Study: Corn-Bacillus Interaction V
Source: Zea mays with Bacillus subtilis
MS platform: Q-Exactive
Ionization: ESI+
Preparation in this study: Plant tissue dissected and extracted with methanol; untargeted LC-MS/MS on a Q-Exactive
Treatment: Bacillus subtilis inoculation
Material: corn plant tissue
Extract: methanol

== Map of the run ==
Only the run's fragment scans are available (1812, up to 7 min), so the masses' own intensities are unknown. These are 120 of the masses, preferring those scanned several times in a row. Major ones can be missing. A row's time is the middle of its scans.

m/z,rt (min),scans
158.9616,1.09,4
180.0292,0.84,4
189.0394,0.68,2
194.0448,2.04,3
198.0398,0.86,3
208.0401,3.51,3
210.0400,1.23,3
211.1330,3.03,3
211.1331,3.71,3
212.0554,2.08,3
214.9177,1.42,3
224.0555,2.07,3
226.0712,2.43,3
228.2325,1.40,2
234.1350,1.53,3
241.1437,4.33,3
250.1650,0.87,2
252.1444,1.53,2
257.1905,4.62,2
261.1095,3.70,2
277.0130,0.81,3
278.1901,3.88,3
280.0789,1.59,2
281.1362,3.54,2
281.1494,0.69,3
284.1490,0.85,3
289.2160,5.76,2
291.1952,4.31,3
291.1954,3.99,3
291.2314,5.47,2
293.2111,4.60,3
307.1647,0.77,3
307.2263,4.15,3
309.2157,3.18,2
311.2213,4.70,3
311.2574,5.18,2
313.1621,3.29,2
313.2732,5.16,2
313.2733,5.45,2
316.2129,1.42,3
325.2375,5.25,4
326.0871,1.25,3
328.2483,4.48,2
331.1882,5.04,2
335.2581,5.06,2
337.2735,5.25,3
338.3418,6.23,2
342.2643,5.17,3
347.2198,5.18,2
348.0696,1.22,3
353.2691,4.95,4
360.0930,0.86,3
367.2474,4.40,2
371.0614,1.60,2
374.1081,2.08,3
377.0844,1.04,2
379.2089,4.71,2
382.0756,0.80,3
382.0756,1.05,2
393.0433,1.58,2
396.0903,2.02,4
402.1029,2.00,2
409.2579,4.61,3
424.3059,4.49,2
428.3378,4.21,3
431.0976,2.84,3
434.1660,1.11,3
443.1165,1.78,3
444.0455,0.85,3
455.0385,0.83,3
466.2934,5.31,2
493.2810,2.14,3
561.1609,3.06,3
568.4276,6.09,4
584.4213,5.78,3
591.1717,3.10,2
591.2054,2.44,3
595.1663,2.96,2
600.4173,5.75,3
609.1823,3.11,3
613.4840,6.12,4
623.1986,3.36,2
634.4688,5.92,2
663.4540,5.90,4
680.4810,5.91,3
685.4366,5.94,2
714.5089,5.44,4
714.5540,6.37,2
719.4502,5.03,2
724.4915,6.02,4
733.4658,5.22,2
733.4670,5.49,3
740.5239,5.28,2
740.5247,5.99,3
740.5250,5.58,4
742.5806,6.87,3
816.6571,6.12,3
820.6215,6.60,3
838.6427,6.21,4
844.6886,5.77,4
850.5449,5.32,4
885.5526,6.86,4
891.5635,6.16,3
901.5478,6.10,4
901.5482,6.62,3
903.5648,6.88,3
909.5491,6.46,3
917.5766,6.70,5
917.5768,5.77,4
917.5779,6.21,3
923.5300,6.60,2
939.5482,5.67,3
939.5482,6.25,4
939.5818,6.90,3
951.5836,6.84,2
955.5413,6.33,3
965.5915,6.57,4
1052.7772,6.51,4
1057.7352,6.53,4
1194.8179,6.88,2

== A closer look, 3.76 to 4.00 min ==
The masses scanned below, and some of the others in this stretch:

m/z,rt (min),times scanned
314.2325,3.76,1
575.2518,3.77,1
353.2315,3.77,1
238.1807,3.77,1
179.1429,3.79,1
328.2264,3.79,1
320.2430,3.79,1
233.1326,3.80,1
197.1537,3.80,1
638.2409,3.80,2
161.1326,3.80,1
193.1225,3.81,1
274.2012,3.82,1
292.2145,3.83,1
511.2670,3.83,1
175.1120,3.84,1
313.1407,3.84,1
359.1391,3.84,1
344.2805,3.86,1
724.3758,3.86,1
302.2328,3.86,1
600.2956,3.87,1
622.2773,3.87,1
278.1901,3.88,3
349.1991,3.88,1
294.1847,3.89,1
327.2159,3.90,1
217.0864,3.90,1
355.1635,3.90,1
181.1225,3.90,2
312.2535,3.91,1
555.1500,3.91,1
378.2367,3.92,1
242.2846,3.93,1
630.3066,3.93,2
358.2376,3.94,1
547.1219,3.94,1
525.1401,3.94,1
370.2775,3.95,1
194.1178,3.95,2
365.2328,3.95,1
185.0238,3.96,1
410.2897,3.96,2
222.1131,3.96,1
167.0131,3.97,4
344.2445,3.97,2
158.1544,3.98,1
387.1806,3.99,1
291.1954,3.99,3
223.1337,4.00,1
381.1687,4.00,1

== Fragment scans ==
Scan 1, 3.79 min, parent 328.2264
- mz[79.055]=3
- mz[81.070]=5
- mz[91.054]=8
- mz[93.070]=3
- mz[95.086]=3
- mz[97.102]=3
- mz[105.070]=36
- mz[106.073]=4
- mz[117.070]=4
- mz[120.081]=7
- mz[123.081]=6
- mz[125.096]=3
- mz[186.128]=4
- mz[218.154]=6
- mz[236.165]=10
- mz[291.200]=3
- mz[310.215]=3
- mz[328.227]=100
Candidate ion formulas, none certain: C21H30NO2+ 0.88. The first would be C21H29NO2 as [M+H]+. If C21H30NO2+: fragment formulas: 236.165 C14H22NO2+, 218.154 C14H20NO+, 186.128 C13H16N+, 125.096 C8H13O+, 123.081 C8H11O+, 120.081 C8H10N+, 117.070 C9H9+, 105.070 C8H9+, 97.102 C7H13+, 95.086 C7H11+, 93.070 C7H9+, 91.054 C7H7+, 81.070 C6H9+, 79.055 C6H7+.

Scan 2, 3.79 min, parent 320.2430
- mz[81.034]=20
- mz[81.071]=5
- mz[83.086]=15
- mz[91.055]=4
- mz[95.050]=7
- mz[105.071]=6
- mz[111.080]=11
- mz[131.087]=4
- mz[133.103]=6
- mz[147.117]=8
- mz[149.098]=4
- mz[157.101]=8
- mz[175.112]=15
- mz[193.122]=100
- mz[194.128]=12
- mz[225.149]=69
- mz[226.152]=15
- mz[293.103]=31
Best ion formula, uncertain: C16H34NO5+. This spectrum alone may not be enough to confirm it. Some main peaks are unassigned, so the spectrum may be mixed.

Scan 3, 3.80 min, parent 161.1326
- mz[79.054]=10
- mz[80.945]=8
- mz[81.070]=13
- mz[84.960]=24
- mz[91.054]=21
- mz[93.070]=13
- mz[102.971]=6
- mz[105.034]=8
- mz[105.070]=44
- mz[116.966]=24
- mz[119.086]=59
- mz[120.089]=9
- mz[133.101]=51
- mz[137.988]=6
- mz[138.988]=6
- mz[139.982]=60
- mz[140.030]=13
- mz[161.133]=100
Ion formula C12H17+; adduct and structure open.
Assigned peaks: m/z 161.133 C12H17+ (precursor); m/z 133.101 C10H13+ loss of C2H4; m/z 119.086 C9H11+ loss of C3H6; m/z 105.070 C8H9+ loss of C4H8; m/z 93.070 C7H9+ loss of C5H8; m/z 91.054 C7H7+ loss of C5H10; m/z 81.070 C6H9+ loss of C6H8; m/z 79.054 C6H7+ loss of C6H10

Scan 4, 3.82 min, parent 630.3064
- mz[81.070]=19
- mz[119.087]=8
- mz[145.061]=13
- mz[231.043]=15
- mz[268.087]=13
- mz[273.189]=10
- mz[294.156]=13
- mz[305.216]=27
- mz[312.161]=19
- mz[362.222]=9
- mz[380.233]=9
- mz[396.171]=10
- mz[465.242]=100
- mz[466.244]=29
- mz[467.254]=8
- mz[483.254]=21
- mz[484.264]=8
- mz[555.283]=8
Small ions: 145.061 C5H9N2O3+, 81.070 C6H9+.

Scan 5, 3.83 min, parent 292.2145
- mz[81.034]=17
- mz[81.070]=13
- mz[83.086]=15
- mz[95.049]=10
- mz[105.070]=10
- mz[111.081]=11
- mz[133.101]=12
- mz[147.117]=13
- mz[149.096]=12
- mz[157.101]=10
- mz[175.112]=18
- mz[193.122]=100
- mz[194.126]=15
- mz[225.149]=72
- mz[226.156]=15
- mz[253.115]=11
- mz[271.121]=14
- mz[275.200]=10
Small ions: 83.086 C6H11+, 81.070 C6H9+, 81.034 C5H5O+.

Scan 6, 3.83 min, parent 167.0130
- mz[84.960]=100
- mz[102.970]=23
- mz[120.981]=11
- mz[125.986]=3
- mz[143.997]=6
Likely inorganic or metal-containing ion.

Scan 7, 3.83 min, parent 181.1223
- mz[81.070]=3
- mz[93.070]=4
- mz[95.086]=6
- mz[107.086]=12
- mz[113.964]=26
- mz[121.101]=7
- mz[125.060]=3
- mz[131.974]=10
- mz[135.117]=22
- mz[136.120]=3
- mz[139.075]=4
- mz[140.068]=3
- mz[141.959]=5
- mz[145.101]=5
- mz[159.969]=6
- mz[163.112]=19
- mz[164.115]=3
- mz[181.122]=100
Likely formula C11H16O2 ([M+H]+, ion C11H17O2+).
Assigned peaks: m/z 181.122 C11H17O2+ (precursor); m/z 163.112 C11H15O+ loss of H2O; m/z 145.101 C11H13+ loss of 2 H2O; m/z 139.075 C8H11O2+ loss of C3H6; m/z 135.117 C10H15+ loss of CH2O2; m/z 125.060 C7H9O2+ loss of C4H8; m/z 121.101 C9H13+ loss of C2H4O2; m/z 107.086 C8H11+ loss of C3H6O2; m/z 95.086 C7H11+ loss of C4H6O2; m/z 93.070 C7H9+ loss of C4H8O2; m/z 81.070 C6H9+ loss of C5H8O2

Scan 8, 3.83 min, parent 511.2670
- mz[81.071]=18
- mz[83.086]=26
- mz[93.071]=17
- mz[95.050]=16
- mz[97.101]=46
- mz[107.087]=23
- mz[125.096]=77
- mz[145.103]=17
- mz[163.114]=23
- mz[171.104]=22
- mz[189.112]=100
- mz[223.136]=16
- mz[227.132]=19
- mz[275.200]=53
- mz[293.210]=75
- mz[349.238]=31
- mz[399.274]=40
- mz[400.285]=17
Small ions: 125.096 C8H13O+, 97.101 C7H13+, 83.086 C6H11+.

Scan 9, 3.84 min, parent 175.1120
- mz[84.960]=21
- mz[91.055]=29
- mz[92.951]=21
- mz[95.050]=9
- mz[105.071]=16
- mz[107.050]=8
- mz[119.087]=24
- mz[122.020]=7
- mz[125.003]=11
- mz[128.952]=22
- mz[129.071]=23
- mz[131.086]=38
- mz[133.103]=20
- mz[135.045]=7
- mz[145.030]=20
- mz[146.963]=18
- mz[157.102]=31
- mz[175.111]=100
Ion formula C12H15O+; adduct and structure open. Possibly formed in the source.

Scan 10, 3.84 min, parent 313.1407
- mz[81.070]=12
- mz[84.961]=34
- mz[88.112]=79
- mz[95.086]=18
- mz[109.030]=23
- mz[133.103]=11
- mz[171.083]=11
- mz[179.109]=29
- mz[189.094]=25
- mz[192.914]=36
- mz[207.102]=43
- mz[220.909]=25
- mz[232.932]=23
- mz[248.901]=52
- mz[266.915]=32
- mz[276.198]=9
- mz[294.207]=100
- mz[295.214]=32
Best ion formula, uncertain: C17H22NaO4+. Another ion of the same compound would help confirm this. Some main peaks are unassigned, so the spectrum may be mixed.

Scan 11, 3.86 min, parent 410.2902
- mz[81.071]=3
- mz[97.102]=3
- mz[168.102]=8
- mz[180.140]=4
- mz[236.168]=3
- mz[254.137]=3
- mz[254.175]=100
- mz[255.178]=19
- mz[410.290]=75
Best ion formula, uncertain: C23H40NO5+. A better scan would help confirm this.
Assigned peaks: m/z 410.290 C23H40NO5+ (precursor); m/z 254.175 C14H24NO3+ loss of C9H16O2; m/z 168.102 C9H14NO2+

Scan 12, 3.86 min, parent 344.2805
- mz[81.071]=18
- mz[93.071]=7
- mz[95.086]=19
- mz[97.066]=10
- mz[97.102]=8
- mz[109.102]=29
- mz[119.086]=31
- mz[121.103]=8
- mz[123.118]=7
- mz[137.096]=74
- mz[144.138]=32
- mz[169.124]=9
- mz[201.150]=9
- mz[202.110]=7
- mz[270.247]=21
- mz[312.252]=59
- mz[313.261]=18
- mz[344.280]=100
Best ion formula, uncertain: C19H38NO4+.
Assigned peaks: m/z 344.280 C19H38NO4+ (precursor); m/z 312.252 C18H34NO3+ loss of CH4O; m/z 144.138 C8H18NO+; m/z 137.096 C9H13O+; m/z 119.086 C9H11+; m/z 97.102 C7H13+; m/z 97.066 C6H9O+; m/z 95.086 C7H11+; m/z 93.071 C7H9+; m/z 81.071 C6H9+

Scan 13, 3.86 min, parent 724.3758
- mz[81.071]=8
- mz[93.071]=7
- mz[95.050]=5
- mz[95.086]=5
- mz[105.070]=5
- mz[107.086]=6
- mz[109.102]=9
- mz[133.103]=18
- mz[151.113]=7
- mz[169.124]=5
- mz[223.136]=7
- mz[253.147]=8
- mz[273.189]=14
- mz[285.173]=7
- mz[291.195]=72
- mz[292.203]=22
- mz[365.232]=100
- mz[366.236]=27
Likely formula C33H54O16 ([M+NH4]+, ion C33H58NO16+). Another ion of the same compound would help confirm this.
Assigned peaks: m/z 365.232 C21H33O5+; m/z 292.203 C18H28O3+•; m/z 291.195 C18H27O3+; m/z 151.113 C10H15O+; m/z 109.102 C8H13+; m/z 107.086 C8H11+; m/z 105.070 C8H9+; m/z 95.086 C7H11+; m/z 95.050 C6H7O+; m/z 93.071 C7H9+; m/z 81.071 C6H9+

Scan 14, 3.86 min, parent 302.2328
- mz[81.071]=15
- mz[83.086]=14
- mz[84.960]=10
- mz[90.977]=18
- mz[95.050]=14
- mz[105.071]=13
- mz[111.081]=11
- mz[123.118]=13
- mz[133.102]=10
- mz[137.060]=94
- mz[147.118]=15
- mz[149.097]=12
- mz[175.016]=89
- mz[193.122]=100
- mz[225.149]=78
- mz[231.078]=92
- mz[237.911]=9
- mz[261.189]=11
Best ion formula, uncertain: C16H32NO4+. Another ion of the same compound would help confirm this. Some main peaks are unassigned, so the spectrum may be mixed.

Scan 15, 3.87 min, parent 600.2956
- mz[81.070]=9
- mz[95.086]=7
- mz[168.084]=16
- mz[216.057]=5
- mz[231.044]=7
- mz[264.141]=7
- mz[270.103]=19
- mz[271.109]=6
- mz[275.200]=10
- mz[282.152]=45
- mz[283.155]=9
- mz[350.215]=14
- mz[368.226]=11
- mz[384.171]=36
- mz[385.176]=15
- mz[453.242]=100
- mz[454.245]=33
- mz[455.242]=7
Best ion formula, uncertain: C28H46N3O9S+. Another ion of the same compound would help confirm this.
Assigned peaks: m/z 453.242 C23H37N2O5S+ loss of C5H9NO4; m/z 384.171 C18H28N2O5S+•; m/z 368.226 C20H34NO3S+; m/z 350.215 C20H32NO2S+; m/z 282.152 C15H24NO2S+; m/z 275.200 C18H27O2+; m/z 270.103 C18H12N3+; m/z 264.141 C15H22NOS+; m/z 168.084 C9H14NS+; m/z 95.086 C7H11+; m/z 81.070 C6H9+

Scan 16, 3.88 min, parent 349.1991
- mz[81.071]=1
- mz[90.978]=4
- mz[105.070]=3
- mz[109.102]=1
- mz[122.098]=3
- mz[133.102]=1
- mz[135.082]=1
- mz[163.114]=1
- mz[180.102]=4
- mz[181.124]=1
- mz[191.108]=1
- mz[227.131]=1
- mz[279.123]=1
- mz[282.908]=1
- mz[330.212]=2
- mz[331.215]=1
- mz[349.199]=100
Small ions: 105.070 C8H9+, 81.071 C6H9+.

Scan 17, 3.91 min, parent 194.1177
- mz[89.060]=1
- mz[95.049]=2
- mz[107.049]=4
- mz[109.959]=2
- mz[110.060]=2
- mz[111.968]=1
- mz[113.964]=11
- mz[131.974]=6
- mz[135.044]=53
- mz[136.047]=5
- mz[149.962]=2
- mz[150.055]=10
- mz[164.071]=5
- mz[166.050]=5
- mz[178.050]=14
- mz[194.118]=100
Likely formula C11H15NO2 ([M+H]+, ion C11H16NO2+).
Assigned peaks: m/z 194.118 C11H16NO2+ (precursor); m/z 164.071 C9H10NO2+ loss of C2H6; m/z 150.055 C8H8NO2+ loss of C3H8; m/z 135.044 C8H7O2+ loss of C3H9N; m/z 110.060 C6H8NO+ loss of C5H8O; m/z 107.049 C7H7O+ loss of C4H9NO

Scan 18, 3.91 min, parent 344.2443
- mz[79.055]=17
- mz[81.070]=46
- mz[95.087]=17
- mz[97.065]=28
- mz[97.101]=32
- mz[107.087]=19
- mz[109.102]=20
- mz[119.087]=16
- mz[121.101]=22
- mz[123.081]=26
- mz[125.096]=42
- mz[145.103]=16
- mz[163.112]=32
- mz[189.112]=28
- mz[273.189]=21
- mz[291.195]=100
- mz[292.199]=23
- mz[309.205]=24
Likely formula C18H30O5 ([M+NH4]+, ion C18H34NO5+).
Assigned peaks: m/z 309.205 C18H29O4+ loss of H2O + NH3; m/z 291.195 C18H27O3+ loss of 2 H2O + NH3; m/z 189.112 C9H17O4+ loss of C9H17NO; m/z 163.112 C11H15O+; m/z 125.096 C8H13O+; m/z 123.081 C8H11O+; m/z 121.101 C9H13+; m/z 97.101 C7H13+; m/z 97.065 C6H9O+; m/z 95.087 C7H11+; m/z 81.070 C6H9+; m/z 79.055 C6H7+

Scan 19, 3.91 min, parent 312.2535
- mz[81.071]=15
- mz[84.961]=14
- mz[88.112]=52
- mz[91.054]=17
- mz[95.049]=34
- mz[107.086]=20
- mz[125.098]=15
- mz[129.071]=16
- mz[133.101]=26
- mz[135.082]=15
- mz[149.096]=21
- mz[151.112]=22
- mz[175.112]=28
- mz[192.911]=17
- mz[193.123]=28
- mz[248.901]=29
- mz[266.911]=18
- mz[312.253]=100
Best ion formula, uncertain: C18H34NO3+.

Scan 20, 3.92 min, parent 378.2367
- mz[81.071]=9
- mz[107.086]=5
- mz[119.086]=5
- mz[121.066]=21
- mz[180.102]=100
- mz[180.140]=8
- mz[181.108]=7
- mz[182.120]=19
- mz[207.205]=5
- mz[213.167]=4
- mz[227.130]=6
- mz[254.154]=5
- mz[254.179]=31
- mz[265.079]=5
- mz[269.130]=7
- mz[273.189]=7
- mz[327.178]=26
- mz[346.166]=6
Small ions: 107.086 C8H11+, 81.071 C6H9+.

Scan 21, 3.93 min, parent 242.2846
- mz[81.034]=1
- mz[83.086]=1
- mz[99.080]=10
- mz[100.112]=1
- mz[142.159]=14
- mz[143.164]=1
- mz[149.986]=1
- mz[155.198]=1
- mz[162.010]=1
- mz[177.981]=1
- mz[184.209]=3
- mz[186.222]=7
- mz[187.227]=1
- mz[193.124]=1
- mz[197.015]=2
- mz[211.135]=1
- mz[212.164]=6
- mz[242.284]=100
Ion formula C16H36N+; adduct and structure open.

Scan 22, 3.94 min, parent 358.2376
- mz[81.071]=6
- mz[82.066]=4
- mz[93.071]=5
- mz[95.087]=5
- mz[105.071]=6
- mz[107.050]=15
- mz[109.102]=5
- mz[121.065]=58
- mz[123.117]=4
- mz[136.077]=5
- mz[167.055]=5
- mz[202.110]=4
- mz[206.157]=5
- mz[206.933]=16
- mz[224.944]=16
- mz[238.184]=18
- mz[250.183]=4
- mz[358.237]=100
Best ion formula, uncertain: C22H32NO3+. Another ion of the same compound would help confirm this.

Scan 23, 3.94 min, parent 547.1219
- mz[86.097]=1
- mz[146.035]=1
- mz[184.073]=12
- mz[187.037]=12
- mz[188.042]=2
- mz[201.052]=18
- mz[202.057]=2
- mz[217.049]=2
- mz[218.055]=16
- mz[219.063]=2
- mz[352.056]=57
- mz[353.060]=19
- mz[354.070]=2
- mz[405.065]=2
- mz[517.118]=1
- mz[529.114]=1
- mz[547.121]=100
Likely formula C27H24O11 ([M+Na]+, ion C27H24NaO11+). A better scan would help confirm this.
Assigned peaks: m/z 547.121 C27H24NaO11+ (precursor); m/z 352.056 C17H13NaO7+•; m/z 218.055 C10H11NaO4+•; m/z 217.049 C12H9O4+; m/z 201.052 C10H10NaO3+; m/z 187.037 C9H8NaO3+

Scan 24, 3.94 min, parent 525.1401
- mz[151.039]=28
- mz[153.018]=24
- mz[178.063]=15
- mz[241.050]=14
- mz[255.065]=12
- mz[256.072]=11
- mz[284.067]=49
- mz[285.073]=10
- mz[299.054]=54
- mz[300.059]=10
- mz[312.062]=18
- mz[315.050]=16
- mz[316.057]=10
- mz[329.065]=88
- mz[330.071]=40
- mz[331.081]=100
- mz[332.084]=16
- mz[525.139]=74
Elutes with scan 23, and together they fit one molecule, C27H24O11, as [M+Na]+ there and [M+H]+ here. That would make the ion C27H25O11+.
Chance of each structure for C27H24O11 [M+H]+: COc1cc(C(=O)C(CO)Oc2c(OC)cc(-c3cc(=O)c4c(O)cc(O)cc4o3)cc2OC)ccc1O (in silico) 0.20; other 0.80
Assigned peaks: m/z 525.139 C27H25O11+ (precursor); m/z 331.081 C17H15O7+ loss of C10H10O4; m/z 329.065 C17H13O7+ loss of C10H12O4; m/z 316.057 C16H12O7+•; m/z 315.050 C16H11O7+; m/z 312.062 C17H12O6+•; m/z 299.054 C16H11O6+; m/z 284.067 C16H12O5+•; m/z 256.072 C15H12O4+•; m/z 255.065 C15H11O4+; m/z 241.050 C14H9O4+; m/z 178.063 C10H10O3+•; m/z 153.018 C7H5O4+; m/z 151.039 C8H7O3+

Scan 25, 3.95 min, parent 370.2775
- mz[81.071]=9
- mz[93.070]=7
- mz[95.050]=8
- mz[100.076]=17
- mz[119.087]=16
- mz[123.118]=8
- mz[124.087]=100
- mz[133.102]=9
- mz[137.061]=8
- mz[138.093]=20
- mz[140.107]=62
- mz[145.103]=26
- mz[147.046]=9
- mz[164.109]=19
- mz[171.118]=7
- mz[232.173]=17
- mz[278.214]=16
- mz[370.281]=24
Small ions: 140.107 C8H14NO+, 124.087 C6H10N3+, 123.118 C9H15+, 100.076 C5H10NO+, 95.050 C6H7O+, 93.070 C7H9+, 81.071 C6H9+.

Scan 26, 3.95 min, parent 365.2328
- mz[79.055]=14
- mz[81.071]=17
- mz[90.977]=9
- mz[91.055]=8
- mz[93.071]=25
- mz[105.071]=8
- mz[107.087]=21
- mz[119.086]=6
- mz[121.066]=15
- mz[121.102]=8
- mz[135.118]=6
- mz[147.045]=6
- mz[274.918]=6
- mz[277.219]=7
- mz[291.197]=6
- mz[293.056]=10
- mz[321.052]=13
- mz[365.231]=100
Ion formula C21H33O5+; adduct and structure open. A better scan would help confirm this.

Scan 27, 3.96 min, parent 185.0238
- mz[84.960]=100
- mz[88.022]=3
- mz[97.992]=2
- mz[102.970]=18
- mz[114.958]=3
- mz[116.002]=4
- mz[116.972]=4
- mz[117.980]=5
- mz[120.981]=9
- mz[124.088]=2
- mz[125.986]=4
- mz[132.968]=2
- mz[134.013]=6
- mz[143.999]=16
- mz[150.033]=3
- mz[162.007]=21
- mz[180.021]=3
Reads as calcium adduct ion (CaC5H9N2O3+).

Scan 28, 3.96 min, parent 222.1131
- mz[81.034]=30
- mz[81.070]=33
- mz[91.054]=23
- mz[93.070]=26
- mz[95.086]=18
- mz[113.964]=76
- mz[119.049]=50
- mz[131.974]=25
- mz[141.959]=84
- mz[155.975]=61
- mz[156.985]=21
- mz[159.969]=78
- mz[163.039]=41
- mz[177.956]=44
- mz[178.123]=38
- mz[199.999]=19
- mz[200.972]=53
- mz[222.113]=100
Best ion formula, uncertain: C12H16NO3+. A better scan would help confirm this. Some main peaks are unassigned, so the spectrum may be mixed.

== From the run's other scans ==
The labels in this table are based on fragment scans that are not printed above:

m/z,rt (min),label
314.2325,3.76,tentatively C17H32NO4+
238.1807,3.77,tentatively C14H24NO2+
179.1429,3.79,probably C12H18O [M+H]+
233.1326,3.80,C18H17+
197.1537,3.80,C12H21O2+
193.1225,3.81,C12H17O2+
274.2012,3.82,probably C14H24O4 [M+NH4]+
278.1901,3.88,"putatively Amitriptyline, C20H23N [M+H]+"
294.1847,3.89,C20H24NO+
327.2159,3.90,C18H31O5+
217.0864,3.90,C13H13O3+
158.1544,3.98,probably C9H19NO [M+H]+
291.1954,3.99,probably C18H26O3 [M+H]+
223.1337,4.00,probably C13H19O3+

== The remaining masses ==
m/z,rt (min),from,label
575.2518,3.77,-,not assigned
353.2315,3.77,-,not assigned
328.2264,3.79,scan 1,not assigned
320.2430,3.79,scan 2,tentatively C16H34NO5+ (the spectrum may be mixed)
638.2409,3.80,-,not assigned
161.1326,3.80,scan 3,C12H17+
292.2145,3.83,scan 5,not assigned
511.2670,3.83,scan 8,not assigned
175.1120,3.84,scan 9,probably C12H15O+
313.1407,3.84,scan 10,tentatively C17H22NaO4+ (the spectrum may be mixed)
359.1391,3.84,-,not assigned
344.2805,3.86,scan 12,tentatively C19H38NO4+
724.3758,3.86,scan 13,probably C33H54O16 [M+NH4]+
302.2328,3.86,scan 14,tentatively C16H32NO4+ (the spectrum may be mixed)
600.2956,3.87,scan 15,tentatively C28H46N3O9S+
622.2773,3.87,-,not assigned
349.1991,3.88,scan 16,not assigned
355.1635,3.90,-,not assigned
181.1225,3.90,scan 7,probably C11H16O2 [M+H]+
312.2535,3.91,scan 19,tentatively C18H34NO3+
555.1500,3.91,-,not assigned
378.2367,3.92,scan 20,not assigned
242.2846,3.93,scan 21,probably C16H36N+
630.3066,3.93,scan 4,not assigned
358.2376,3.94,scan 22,tentatively C22H32NO3+
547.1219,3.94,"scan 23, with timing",probably [M+Na]+ of the molecule that gives 525.1401 (C27H24O11)
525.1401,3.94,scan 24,probably C27H24O11 [M+H]+
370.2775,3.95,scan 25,not assigned
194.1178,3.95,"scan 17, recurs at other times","probably C11H15NO2 [M+H]+ (perhaps background, or a peak's tail)"
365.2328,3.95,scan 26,probably C21H33O5+
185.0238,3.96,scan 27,probably a calcium adduct ion
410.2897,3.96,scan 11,tentatively C23H40NO5+
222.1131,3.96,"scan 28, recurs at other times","tentatively C12H16NO3+ (the spectrum may be mixed) (perhaps background, or a peak's tail)"
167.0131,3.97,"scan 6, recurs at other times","probably an inorganic or metal-containing ion (perhaps background, or a peak's tail)"
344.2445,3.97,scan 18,probably C18H30O5 [M+NH4]+
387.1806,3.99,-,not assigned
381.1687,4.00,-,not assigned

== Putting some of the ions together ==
- At 3.94 min, 2 masses probably come from one molecule, C27H24O11: 525.1401 [M+H]+ and 547.1219 [M+Na]+.